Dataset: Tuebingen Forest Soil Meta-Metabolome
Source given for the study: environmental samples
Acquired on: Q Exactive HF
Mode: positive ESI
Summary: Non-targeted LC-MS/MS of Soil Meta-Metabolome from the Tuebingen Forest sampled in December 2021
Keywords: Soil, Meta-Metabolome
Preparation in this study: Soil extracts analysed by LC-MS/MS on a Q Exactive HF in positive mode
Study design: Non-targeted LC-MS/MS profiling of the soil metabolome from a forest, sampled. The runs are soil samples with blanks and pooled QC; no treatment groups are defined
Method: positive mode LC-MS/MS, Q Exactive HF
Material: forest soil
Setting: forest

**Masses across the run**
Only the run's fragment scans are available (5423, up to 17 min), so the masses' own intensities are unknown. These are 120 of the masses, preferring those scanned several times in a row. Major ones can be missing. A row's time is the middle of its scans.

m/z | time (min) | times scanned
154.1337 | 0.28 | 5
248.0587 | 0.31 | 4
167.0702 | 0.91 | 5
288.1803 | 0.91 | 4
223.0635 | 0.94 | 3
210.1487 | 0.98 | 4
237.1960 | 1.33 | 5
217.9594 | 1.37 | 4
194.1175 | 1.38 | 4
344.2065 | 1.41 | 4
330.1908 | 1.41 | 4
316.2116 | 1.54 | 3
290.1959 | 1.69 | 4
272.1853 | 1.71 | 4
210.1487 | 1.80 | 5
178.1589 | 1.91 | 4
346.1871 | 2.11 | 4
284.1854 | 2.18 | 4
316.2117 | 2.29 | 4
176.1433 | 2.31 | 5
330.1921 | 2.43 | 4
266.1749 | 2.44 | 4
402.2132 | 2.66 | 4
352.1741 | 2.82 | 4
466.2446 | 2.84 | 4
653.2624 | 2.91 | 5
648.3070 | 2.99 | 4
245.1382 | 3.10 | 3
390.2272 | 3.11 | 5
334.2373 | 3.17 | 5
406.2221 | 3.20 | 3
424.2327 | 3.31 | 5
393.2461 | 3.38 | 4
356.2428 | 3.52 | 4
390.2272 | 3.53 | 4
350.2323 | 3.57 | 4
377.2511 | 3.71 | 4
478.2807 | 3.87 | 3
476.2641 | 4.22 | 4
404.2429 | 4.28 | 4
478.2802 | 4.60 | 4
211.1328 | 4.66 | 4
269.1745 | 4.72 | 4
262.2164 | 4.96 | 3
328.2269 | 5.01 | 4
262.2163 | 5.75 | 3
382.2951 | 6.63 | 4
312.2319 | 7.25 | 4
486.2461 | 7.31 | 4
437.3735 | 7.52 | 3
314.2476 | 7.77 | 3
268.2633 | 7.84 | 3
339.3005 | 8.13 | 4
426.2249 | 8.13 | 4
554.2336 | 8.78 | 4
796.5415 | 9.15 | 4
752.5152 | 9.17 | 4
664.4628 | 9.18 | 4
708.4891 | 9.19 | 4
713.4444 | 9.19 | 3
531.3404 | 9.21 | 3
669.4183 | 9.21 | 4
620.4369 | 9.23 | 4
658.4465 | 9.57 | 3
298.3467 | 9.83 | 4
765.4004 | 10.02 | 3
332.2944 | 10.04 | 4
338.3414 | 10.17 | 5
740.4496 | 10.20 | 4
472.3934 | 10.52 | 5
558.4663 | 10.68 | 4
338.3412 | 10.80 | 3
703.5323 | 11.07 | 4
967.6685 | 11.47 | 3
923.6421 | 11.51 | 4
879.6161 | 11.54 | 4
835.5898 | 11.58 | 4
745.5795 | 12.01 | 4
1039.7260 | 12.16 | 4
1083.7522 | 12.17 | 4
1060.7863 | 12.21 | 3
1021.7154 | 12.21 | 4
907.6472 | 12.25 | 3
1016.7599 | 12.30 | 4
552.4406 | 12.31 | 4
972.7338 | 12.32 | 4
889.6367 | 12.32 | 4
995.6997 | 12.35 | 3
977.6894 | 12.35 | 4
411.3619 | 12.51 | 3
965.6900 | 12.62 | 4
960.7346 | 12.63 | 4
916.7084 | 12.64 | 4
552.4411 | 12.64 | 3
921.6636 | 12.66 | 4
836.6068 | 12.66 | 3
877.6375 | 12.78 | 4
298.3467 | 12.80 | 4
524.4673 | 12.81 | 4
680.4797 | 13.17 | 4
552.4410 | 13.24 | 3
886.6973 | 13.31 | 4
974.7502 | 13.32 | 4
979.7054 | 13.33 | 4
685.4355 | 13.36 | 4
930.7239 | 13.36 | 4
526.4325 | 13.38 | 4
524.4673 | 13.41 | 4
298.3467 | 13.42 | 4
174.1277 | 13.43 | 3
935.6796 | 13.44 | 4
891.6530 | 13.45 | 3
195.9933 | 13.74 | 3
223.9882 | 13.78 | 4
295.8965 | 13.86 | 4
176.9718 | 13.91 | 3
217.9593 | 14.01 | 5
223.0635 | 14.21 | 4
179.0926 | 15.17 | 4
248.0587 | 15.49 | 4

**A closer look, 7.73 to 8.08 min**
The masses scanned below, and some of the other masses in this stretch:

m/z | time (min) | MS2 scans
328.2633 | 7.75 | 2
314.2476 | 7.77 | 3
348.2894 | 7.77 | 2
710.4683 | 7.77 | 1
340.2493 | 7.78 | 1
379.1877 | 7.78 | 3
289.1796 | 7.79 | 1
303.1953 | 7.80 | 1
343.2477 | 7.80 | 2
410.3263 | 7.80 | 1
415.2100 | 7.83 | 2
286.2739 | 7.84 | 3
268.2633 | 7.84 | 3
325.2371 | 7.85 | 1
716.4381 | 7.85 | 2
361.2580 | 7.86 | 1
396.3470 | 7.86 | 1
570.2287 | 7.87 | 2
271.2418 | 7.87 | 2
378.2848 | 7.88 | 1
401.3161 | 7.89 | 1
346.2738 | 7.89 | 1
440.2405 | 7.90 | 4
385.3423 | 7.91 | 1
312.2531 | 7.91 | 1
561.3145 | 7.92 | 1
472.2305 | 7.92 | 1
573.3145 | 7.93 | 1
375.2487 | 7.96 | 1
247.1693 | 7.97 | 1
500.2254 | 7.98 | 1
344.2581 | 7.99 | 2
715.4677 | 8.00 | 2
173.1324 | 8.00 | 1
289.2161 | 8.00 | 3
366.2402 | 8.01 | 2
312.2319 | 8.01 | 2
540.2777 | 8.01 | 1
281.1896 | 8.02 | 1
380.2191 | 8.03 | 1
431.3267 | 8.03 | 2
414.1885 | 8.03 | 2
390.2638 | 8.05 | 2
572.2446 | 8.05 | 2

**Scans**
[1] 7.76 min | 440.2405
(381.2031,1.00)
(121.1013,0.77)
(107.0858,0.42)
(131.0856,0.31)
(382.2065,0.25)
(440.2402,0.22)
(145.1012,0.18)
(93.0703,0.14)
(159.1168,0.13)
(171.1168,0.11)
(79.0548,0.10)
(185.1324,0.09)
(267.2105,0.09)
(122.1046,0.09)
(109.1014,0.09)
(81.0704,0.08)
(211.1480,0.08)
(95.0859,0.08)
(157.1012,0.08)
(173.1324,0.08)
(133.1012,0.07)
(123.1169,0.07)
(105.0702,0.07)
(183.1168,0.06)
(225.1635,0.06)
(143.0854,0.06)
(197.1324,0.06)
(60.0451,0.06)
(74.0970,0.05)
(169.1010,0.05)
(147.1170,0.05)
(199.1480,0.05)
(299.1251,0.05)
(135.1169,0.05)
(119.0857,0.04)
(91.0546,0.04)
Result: Fragments with one fitting formula: 169.1010 C13H13+, 143.0854 C11H11+, 109.1014 C8H13+, 107.0858 C8H11+, 105.0702 C8H9+, 95.0859 C7H11+, 93.0703 C7H9+, 81.0704 C6H9+, 79.0548 C6H7+. Candidate ion formulas, none certain: C19H39NO8P+ 0.19. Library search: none.

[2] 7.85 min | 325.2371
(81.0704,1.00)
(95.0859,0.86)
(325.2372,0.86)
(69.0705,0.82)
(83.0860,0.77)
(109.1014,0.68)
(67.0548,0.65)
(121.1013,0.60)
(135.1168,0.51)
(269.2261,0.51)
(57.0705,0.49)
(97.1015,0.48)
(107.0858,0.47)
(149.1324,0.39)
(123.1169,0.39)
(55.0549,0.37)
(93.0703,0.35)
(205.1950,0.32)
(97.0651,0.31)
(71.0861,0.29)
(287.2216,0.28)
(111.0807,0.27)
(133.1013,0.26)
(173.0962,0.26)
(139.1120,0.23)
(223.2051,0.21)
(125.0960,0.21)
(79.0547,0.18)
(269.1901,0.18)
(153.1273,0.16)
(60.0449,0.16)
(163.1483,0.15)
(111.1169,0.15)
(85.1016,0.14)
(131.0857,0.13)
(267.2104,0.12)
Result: Composition C19H33O4+; not identified further. Confidence 0.99.
Assigned peaks: m/z 55.0549 C4H7+; m/z 57.0705 C4H9+; m/z 67.0548 C5H7+; m/z 69.0705 C5H9+; m/z 71.0861 C5H11+; m/z 79.0547 C6H7+; m/z 81.0704 C6H9+; m/z 83.0860 C6H11+; m/z 85.1016 C6H13+; m/z 93.0703 C7H9+; m/z 95.0859 C7H11+; m/z 97.0651 C6H9O+; m/z 97.1015 C7H13+; m/z 107.0858 C8H11+; m/z 109.1014 C8H13+; m/z 111.0807 C7H11O+; m/z 111.1169 C8H15+; m/z 125.0960 C8H13O+; m/z 139.1120 C9H15O+ (loss of C10H18O3); m/z 149.1324 C11H17+ (loss of C8H16O4); m/z 153.1273 C10H17O+ (loss of C9H16O3); m/z 163.1483 C12H19+ (loss of C7H14O4); m/z 173.0962 C12H13O+; m/z 205.1950 C15H25+ (loss of C4H8O4); m/z 223.2051 C15H27O+ (loss of C4H6O3); m/z 287.2216 C16H31O4+ (loss of C3H2); m/z 325.2372 C19H33O4+ (precursor)

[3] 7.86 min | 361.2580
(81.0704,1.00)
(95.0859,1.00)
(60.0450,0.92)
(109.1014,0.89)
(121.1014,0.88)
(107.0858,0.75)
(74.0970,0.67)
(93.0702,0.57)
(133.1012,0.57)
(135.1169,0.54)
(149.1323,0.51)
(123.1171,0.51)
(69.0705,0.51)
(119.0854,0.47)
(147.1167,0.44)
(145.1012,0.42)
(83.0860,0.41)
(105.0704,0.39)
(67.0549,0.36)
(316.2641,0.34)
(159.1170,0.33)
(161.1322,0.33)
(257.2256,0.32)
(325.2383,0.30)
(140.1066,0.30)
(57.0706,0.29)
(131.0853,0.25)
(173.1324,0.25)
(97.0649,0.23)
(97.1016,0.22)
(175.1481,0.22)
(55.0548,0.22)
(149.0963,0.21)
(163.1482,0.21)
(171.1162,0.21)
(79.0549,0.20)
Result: Likely formula C19H36O6 ([M+H]+, ion C19H37O6+). Confidence 0.95.
Assigned peaks: m/z 55.0548 C4H7+; m/z 57.0706 C4H9+; m/z 67.0549 C5H7+; m/z 69.0705 C5H9+; m/z 79.0549 C6H7+; m/z 81.0704 C6H9+; m/z 83.0860 C6H11+; m/z 93.0702 C7H9+; m/z 95.0859 C7H11+; m/z 97.0649 C6H9O+; m/z 97.1016 C7H13+; m/z 105.0704 C8H9+; m/z 107.0858 C8H11+; m/z 109.1014 C8H13+; m/z 119.0854 C9H11+; m/z 149.0963 C10H13O+; m/z 149.1323 C11H17+; m/z 161.1322 C12H17+; m/z 163.1482 C12H19+; m/z 175.1481 C13H19+; m/z 325.2383 C19H33O4+ (loss of 2 H2O)

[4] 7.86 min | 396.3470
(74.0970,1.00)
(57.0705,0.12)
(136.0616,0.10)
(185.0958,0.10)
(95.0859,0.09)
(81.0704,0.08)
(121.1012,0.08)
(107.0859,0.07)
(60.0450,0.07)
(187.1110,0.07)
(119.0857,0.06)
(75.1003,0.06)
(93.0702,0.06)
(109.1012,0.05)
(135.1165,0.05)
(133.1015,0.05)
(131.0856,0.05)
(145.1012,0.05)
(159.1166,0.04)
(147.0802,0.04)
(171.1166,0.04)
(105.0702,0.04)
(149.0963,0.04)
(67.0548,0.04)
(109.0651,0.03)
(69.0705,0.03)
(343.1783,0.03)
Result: Composition C24H46NO3+; not identified further. Confidence 1.00.
Assigned peaks: m/z 57.0705 C4H9+; m/z 81.0704 C6H9+; m/z 93.0702 C7H9+; m/z 95.0859 C7H11+; m/z 107.0859 C8H11+; m/z 109.1012 C8H13+; m/z 119.0857 C9H11+; m/z 147.0802 C10H11O+; m/z 187.1110 C13H15O+

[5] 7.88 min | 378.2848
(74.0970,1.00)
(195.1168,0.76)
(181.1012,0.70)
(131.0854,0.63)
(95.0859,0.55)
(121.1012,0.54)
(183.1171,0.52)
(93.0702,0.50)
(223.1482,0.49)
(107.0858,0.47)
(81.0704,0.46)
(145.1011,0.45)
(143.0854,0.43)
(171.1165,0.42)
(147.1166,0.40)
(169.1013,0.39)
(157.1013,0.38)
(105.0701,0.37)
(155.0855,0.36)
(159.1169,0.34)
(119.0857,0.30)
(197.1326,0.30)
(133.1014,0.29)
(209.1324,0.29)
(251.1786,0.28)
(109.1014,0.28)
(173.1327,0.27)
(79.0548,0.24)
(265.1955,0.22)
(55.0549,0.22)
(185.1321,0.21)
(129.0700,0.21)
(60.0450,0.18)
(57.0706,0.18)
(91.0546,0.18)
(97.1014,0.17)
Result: Comes out with scan 3, and together they fit one molecule, C19H36O6, as [M+H]+ there and [M+NH4]+ here. The ion is then C19H40NO6+.
Assigned peaks: m/z 55.0549 C4H7+; m/z 57.0706 C4H9+; m/z 79.0548 C6H7+; m/z 81.0704 C6H9+; m/z 91.0546 C7H7+; m/z 93.0702 C7H9+; m/z 95.0859 C7H11+; m/z 97.1014 C7H13+; m/z 105.0701 C8H9+; m/z 107.0858 C8H11+; m/z 109.1014 C8H13+; m/z 119.0857 C9H11+; m/z 129.0700 C10H9+; m/z 143.0854 C11H11+; m/z 155.0855 C12H11+; m/z 169.1013 C13H13+; m/z 181.1012 C14H13+; m/z 183.1171 C14H15+; m/z 185.1321 C14H17+; m/z 195.1168 C15H15+; m/z 197.1326 C15H17+

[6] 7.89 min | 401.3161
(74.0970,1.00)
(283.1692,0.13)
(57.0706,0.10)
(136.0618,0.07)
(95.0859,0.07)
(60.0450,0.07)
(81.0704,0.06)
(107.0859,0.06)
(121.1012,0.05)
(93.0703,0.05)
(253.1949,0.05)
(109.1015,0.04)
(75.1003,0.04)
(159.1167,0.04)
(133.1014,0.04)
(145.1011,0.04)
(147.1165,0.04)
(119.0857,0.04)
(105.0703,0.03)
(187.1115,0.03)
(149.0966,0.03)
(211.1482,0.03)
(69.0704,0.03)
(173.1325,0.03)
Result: Candidate ion formulas, none certain: C25H41N2O2+ 0.61. Top candidate: [M+H]+ of C25H40N2O2. Assuming C25H41N2O2+: assigned product ions: 253.1949 C19H25+, 109.1015 C8H13+, 107.0859 C8H11+, 95.0859 C7H11+, 93.0703 C7H9+, 81.0704 C6H9+, 74.0970 C4H12N+, 60.0450 C2H6NO+, 57.0706 C4H9+. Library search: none.

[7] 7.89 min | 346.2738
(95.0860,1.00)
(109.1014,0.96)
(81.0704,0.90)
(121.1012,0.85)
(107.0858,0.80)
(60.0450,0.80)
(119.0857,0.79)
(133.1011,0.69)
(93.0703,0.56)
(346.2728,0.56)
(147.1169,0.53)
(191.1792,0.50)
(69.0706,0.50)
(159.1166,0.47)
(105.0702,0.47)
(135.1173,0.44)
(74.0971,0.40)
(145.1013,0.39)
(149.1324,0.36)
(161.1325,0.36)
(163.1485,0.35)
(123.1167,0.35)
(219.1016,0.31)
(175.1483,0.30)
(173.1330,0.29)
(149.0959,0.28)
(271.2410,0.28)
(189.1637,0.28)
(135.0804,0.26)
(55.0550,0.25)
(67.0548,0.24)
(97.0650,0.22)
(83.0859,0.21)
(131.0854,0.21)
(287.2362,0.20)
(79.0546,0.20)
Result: Composition C22H36NO2+; not identified further. Confidence 0.99. Likely class: Prenol lipids.
Assigned peaks: m/z 55.0550 C4H7+; m/z 60.0450 C2H6NO+; m/z 67.0548 C5H7+; m/z 69.0706 C5H9+; m/z 74.0971 C4H12N+; m/z 79.0546 C6H7+; m/z 81.0704 C6H9+; m/z 83.0859 C6H11+; m/z 93.0703 C7H9+; m/z 95.0860 C7H11+; m/z 97.0650 C6H9O+; m/z 105.0702 C8H9+; m/z 107.0858 C8H11+; m/z 109.1014 C8H13+; m/z 119.0857 C9H11+; m/z 135.0804 C9H11O+; m/z 149.0959 C10H13O+ (loss of C12H23NO); m/z 149.1324 C11H17+ (loss of C11H19NO2); m/z 161.1325 C12H17+ (loss of C10H19NO2); m/z 163.1485 C12H19+ (loss of C10H17NO2); m/z 175.1483 C13H19+ (loss of C9H17NO2); m/z 189.1637 C14H21+ (loss of C8H15NO2); m/z 191.1792 C14H23+ (loss of C8H13NO2); m/z 346.2728 C22H36NO2+ (precursor)

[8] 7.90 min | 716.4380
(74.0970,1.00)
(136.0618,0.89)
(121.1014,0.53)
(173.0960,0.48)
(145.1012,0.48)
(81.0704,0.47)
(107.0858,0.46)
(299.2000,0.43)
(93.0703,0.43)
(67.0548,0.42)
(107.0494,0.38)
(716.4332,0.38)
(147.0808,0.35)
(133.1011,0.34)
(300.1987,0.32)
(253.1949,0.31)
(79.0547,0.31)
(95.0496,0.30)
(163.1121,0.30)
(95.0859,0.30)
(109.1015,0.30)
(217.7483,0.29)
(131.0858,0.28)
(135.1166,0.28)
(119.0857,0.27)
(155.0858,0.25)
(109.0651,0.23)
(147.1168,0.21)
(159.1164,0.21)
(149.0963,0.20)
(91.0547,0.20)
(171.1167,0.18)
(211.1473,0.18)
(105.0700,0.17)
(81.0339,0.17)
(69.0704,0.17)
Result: Fragments with one fitting formula: 163.1121 C11H15O+, 155.0858 C12H11+, 149.0963 C10H13O+, 119.0857 C9H11+, 109.1015 C8H13+, 109.0651 C7H9O+, 107.0858 C8H11+, 107.0494 C7H7O+, 105.0700 C8H9+, 95.0859 C7H11+, 95.0496 C6H7O+, 93.0703 C7H9+, 91.0547 C7H7+, 81.0704 C6H9+, 81.0339 C5H5O+, 79.0547 C6H7+, 69.0704 C5H9+, 67.0548 C5H7+. Possible markers: 91.0547 (benzyl or tropylium). No confident formula. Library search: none.

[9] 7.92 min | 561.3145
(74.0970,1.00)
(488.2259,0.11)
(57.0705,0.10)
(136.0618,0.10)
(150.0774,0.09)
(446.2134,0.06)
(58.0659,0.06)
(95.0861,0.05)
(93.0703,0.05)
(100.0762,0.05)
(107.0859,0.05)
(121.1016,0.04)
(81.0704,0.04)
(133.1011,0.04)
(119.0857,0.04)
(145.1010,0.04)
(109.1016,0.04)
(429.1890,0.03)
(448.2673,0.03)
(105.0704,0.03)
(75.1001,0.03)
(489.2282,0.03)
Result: Fragments with one fitting formula: 150.0774 C6H8N5+. No confident formula. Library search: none.

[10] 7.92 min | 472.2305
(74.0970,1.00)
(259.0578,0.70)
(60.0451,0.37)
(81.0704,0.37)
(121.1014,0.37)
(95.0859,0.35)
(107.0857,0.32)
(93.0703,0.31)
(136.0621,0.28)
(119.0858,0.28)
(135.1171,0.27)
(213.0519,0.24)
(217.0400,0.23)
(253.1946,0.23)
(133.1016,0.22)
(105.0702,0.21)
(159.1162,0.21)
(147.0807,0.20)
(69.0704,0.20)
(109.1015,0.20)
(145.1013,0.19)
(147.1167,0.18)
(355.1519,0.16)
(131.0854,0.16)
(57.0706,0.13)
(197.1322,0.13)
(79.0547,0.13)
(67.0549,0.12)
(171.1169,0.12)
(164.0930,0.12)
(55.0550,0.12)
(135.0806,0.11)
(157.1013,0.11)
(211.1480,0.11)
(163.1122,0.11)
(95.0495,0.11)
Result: Fragments with one fitting formula: 164.0930 C7H10N5+, 163.1122 C11H15O+, 135.0806 C9H11O+, 119.0858 C9H11+, 109.1015 C8H13+, 107.0857 C8H11+, 105.0702 C8H9+, 95.0859 C7H11+, 95.0495 C6H7O+, 93.0703 C7H9+, 81.0704 C6H9+, 79.0547 C6H7+, 69.0704 C5H9+. No confident formula. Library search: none.

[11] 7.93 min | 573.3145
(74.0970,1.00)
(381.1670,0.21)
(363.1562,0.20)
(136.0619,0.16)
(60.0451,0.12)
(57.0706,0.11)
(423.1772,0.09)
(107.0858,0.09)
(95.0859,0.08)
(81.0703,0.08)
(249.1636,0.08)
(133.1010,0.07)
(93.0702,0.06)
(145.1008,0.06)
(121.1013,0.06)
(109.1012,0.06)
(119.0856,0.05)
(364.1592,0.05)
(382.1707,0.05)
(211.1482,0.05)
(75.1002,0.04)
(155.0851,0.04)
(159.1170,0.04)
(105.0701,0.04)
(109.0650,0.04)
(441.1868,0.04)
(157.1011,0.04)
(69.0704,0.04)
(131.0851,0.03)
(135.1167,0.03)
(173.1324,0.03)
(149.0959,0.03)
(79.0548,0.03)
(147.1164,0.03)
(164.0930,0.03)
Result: Fragments with one fitting formula: 119.0856 C9H11+, 109.1012 C8H13+, 107.0858 C8H11+, 95.0859 C7H11+, 93.0702 C7H9+, 81.0703 C6H9+. No confident formula. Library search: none.

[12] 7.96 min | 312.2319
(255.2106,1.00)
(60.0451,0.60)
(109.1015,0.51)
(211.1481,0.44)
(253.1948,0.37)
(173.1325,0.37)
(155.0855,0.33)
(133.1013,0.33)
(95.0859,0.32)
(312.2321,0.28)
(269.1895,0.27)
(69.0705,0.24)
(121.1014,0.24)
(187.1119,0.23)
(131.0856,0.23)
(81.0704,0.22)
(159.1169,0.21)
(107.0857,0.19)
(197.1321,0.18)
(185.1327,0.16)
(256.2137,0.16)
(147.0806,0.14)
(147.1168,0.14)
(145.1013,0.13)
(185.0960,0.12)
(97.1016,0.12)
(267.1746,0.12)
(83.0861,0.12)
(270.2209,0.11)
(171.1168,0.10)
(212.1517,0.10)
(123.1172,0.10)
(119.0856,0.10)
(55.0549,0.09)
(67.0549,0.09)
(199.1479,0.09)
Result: Composition C21H30NO+; not identified further. Confidence 0.94.
Assigned peaks: m/z 55.0549 C4H7+; m/z 60.0451 C2H6NO+; m/z 67.0549 C5H7+; m/z 69.0705 C5H9+; m/z 81.0704 C6H9+; m/z 83.0861 C6H11+; m/z 95.0859 C7H11+; m/z 97.1016 C7H13+; m/z 107.0857 C8H11+; m/z 109.1015 C8H13+; m/z 119.0856 C9H11+ (loss of C12H19NO); m/z 147.0806 C10H11O+ (loss of C11H19N); m/z 155.0855 C12H11+ (loss of C9H19NO); m/z 185.0960 C13H13O+ (loss of C8H17N); m/z 185.1327 C14H17+ (loss of C7H13NO); m/z 187.1119 C13H15O+ (loss of C8H15N); m/z 197.1321 C15H17+ (loss of C6H13NO); m/z 199.1479 C15H19+ (loss of C6H11NO); m/z 211.1481 C16H19+ (loss of C5H11NO); m/z 253.1948 C19H25+ (loss of C2H5NO); m/z 255.2106 C19H27+ (loss of C2H3NO); m/z 267.1746 C19H23O+ (loss of C2H7N); m/z 269.1895 C19H25O+ (loss of C2H5N); m/z 312.2321 C21H30NO+ (precursor)

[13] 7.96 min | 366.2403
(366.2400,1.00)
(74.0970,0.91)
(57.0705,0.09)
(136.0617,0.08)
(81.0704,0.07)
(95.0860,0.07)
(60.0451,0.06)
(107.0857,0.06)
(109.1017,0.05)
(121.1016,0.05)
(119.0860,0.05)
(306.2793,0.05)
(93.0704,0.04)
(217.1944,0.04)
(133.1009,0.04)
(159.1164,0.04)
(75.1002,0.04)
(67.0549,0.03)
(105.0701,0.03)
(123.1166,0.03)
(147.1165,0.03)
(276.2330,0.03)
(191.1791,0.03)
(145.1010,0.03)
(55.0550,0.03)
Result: Likely formula C22H33NO2 ([M+Na]+, ion C22H33NNaO2+). This ion alone may not settle the call. Confidence 0.76.
Assigned peaks: m/z 57.0705 C4H9+; m/z 60.0451 C2H6NO+; m/z 74.0970 C4H12N+; m/z 81.0704 C6H9+; m/z 93.0704 C7H9+; m/z 95.0860 C7H11+; m/z 107.0857 C8H11+; m/z 109.1017 C8H13+; m/z 119.0860 C9H11+; m/z 217.1944 C16H25+ (loss of C6H8NNaO2); m/z 366.2400 C22H33NNaO2+ (precursor)

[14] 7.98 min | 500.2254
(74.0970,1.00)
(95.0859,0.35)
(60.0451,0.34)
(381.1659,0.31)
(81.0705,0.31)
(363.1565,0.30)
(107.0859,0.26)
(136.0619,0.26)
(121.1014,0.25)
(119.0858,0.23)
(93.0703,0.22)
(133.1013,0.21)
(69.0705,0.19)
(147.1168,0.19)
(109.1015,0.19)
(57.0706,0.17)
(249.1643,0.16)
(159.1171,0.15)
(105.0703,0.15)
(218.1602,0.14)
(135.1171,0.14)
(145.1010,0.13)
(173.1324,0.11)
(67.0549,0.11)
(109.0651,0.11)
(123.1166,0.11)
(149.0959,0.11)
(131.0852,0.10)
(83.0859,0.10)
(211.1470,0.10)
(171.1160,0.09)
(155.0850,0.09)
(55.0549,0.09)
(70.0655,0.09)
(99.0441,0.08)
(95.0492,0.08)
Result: Fragments with one fitting formula: 149.0959 C10H13O+, 119.0858 C9H11+, 109.1015 C8H13+, 109.0651 C7H9O+, 107.0859 C8H11+, 105.0703 C8H9+, 99.0441 C5H7O2+, 95.0859 C7H11+, 95.0492 C6H7O+, 93.0703 C7H9+, 83.0859 C6H11+, 70.0655 C4H8N+. No confident formula. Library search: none.

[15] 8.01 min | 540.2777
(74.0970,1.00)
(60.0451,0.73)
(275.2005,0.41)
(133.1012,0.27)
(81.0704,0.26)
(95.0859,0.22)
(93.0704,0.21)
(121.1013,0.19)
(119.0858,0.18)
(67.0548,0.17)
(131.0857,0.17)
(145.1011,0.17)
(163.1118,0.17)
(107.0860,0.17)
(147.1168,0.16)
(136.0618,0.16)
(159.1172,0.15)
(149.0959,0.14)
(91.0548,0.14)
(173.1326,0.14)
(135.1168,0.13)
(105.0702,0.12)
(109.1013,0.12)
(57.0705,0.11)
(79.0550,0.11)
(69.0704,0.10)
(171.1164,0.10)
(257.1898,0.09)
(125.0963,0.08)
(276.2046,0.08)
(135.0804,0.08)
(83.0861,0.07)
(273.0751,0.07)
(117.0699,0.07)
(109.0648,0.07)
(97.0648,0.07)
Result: Fragments with one fitting formula: 163.1118 C11H15O+, 149.0959 C10H13O+, 135.0804 C9H11O+, 125.0963 C8H13O+, 119.0858 C9H11+, 117.0699 C9H9+, 109.1013 C8H13+, 109.0648 C7H9O+, 107.0860 C8H11+, 105.0702 C8H9+, 97.0648 C6H9O+, 95.0859 C7H11+, 93.0704 C7H9+, 91.0548 C7H7+, 83.0861 C6H11+, 81.0704 C6H9+, 69.0704 C5H9+. No confident formula. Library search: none.

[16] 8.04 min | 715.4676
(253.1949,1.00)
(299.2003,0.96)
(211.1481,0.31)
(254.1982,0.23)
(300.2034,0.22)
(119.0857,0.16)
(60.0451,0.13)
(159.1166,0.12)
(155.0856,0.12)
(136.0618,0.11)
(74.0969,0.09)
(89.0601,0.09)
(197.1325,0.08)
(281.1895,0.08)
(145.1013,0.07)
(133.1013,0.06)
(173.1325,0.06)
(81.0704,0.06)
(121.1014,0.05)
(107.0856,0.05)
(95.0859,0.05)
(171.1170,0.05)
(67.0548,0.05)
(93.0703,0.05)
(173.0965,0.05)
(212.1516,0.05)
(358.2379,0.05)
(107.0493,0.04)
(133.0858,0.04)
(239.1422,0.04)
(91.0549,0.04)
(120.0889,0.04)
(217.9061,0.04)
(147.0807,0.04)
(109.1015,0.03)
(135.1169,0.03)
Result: Composition C44H63N2O6+; not identified further. Confidence 0.93.
Possible structures for C22H31NO3 [2M+H]+ (probability): CC(=O)NC1CC2C(C)(C(=O)O)CCCC2(C)c2ccc(C(C)C)cc21 (in silico) 0.21; other 0.79
Assigned peaks: m/z 60.0451 C2H6NO+; m/z 67.0548 C5H7+; m/z 74.0969 C4H12N+; m/z 81.0704 C6H9+; m/z 93.0703 C7H9+; m/z 95.0859 C7H11+; m/z 107.0493 C7H7O+; m/z 107.0856 C8H11+; m/z 119.0857 C9H11+; m/z 155.0856 C12H11+; m/z 173.0965 C12H13O+; m/z 197.1325 C15H17+; m/z 211.1481 C16H19+; m/z 253.1949 C19H25+; m/z 281.1895 C20H25O+; m/z 299.2003 C20H27O2+; m/z 358.2379 C22H32NO3+

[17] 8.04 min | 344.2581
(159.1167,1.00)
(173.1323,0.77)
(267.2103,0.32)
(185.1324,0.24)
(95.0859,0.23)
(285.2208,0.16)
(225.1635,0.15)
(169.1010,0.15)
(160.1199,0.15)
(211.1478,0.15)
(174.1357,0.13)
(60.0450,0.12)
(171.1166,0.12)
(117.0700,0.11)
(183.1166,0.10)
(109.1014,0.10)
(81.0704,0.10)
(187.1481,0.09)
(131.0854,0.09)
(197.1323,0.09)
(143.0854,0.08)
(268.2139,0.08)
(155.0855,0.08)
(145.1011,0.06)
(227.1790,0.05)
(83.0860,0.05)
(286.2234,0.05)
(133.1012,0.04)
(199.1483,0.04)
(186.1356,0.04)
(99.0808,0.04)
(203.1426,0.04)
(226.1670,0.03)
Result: Likely formula C22H33NO2 ([M+H]+, ion C22H34NO2+). Confidence 0.96. Likely class: Prenol lipids.
Assigned peaks: m/z 60.0450 C2H6NO+; m/z 81.0704 C6H9+; m/z 83.0860 C6H11+; m/z 95.0859 C7H11+; m/z 109.1014 C8H13+; m/z 117.0700 C9H9+; m/z 143.0854 C11H11+; m/z 155.0855 C12H11+ (loss of C10H23NO2); m/z 169.1010 C13H13+ (loss of C9H21NO2); m/z 183.1166 C14H15+ (loss of C8H19NO2); m/z 185.1324 C14H17+ (loss of C8H17NO2); m/z 187.1481 C14H19+ (loss of C8H15NO2); m/z 197.1323 C15H17+ (loss of C7H17NO2); m/z 199.1483 C15H19+ (loss of C7H15NO2); m/z 211.1478 C16H19+ (loss of C6H15NO2); m/z 225.1635 C17H21+ (loss of C5H13NO2); m/z 227.1790 C17H23+ (loss of C5H11NO2); m/z 267.2103 C20H27+ (loss of C2H7NO2); m/z 285.2208 C20H29O+ (loss of C2H5NO)

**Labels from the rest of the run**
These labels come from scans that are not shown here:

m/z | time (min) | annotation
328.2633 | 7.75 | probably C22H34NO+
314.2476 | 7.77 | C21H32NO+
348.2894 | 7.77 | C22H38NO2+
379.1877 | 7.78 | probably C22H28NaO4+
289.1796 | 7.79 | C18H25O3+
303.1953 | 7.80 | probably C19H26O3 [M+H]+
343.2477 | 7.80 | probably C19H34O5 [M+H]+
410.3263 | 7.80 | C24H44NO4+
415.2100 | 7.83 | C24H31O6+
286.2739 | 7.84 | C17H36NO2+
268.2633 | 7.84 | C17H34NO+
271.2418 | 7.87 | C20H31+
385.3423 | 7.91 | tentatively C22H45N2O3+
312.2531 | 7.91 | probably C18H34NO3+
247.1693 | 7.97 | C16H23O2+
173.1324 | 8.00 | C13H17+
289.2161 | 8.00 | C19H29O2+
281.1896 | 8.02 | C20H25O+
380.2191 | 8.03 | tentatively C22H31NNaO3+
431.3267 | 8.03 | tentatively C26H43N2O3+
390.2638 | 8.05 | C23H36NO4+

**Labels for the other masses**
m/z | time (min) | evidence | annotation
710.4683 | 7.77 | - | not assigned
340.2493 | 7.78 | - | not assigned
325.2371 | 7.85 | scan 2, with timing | probably [M+H-2H2O]+ of the molecule that gives 361.2580 (C19H36O6)
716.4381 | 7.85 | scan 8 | not assigned
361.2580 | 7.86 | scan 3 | probably C19H36O6 [M+H]+
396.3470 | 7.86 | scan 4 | C24H46NO3+
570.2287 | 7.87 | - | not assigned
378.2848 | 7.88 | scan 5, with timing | probably [M+NH4]+ of the molecule that gives 361.2580 (C19H36O6)
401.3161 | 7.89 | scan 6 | not assigned
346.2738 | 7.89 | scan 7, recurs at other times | C22H36NO2+ (perhaps background, or a peak's tail)
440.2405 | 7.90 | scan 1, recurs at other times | not assigned (perhaps background, or a peak's tail)
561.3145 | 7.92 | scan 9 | not assigned
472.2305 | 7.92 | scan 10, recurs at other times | not assigned (perhaps background, or a peak's tail)
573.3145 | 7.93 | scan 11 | not assigned
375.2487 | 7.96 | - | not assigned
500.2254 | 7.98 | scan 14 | not assigned
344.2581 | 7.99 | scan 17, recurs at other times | probably C22H33NO2 [M+H]+ (perhaps background, or a peak's tail)
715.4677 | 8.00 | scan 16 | C44H63N2O6+
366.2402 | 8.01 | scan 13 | probably C22H33NO2 [M+Na]+
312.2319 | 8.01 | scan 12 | C21H30NO+
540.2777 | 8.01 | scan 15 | not assigned
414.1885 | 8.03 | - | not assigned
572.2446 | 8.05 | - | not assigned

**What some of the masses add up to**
- At 7.86 min, 3 masses probably come from one molecule, C19H36O6: 361.2580 [M+H]+, 378.2848 [M+NH4]+ and 325.2371 [M+H-2H2O]+.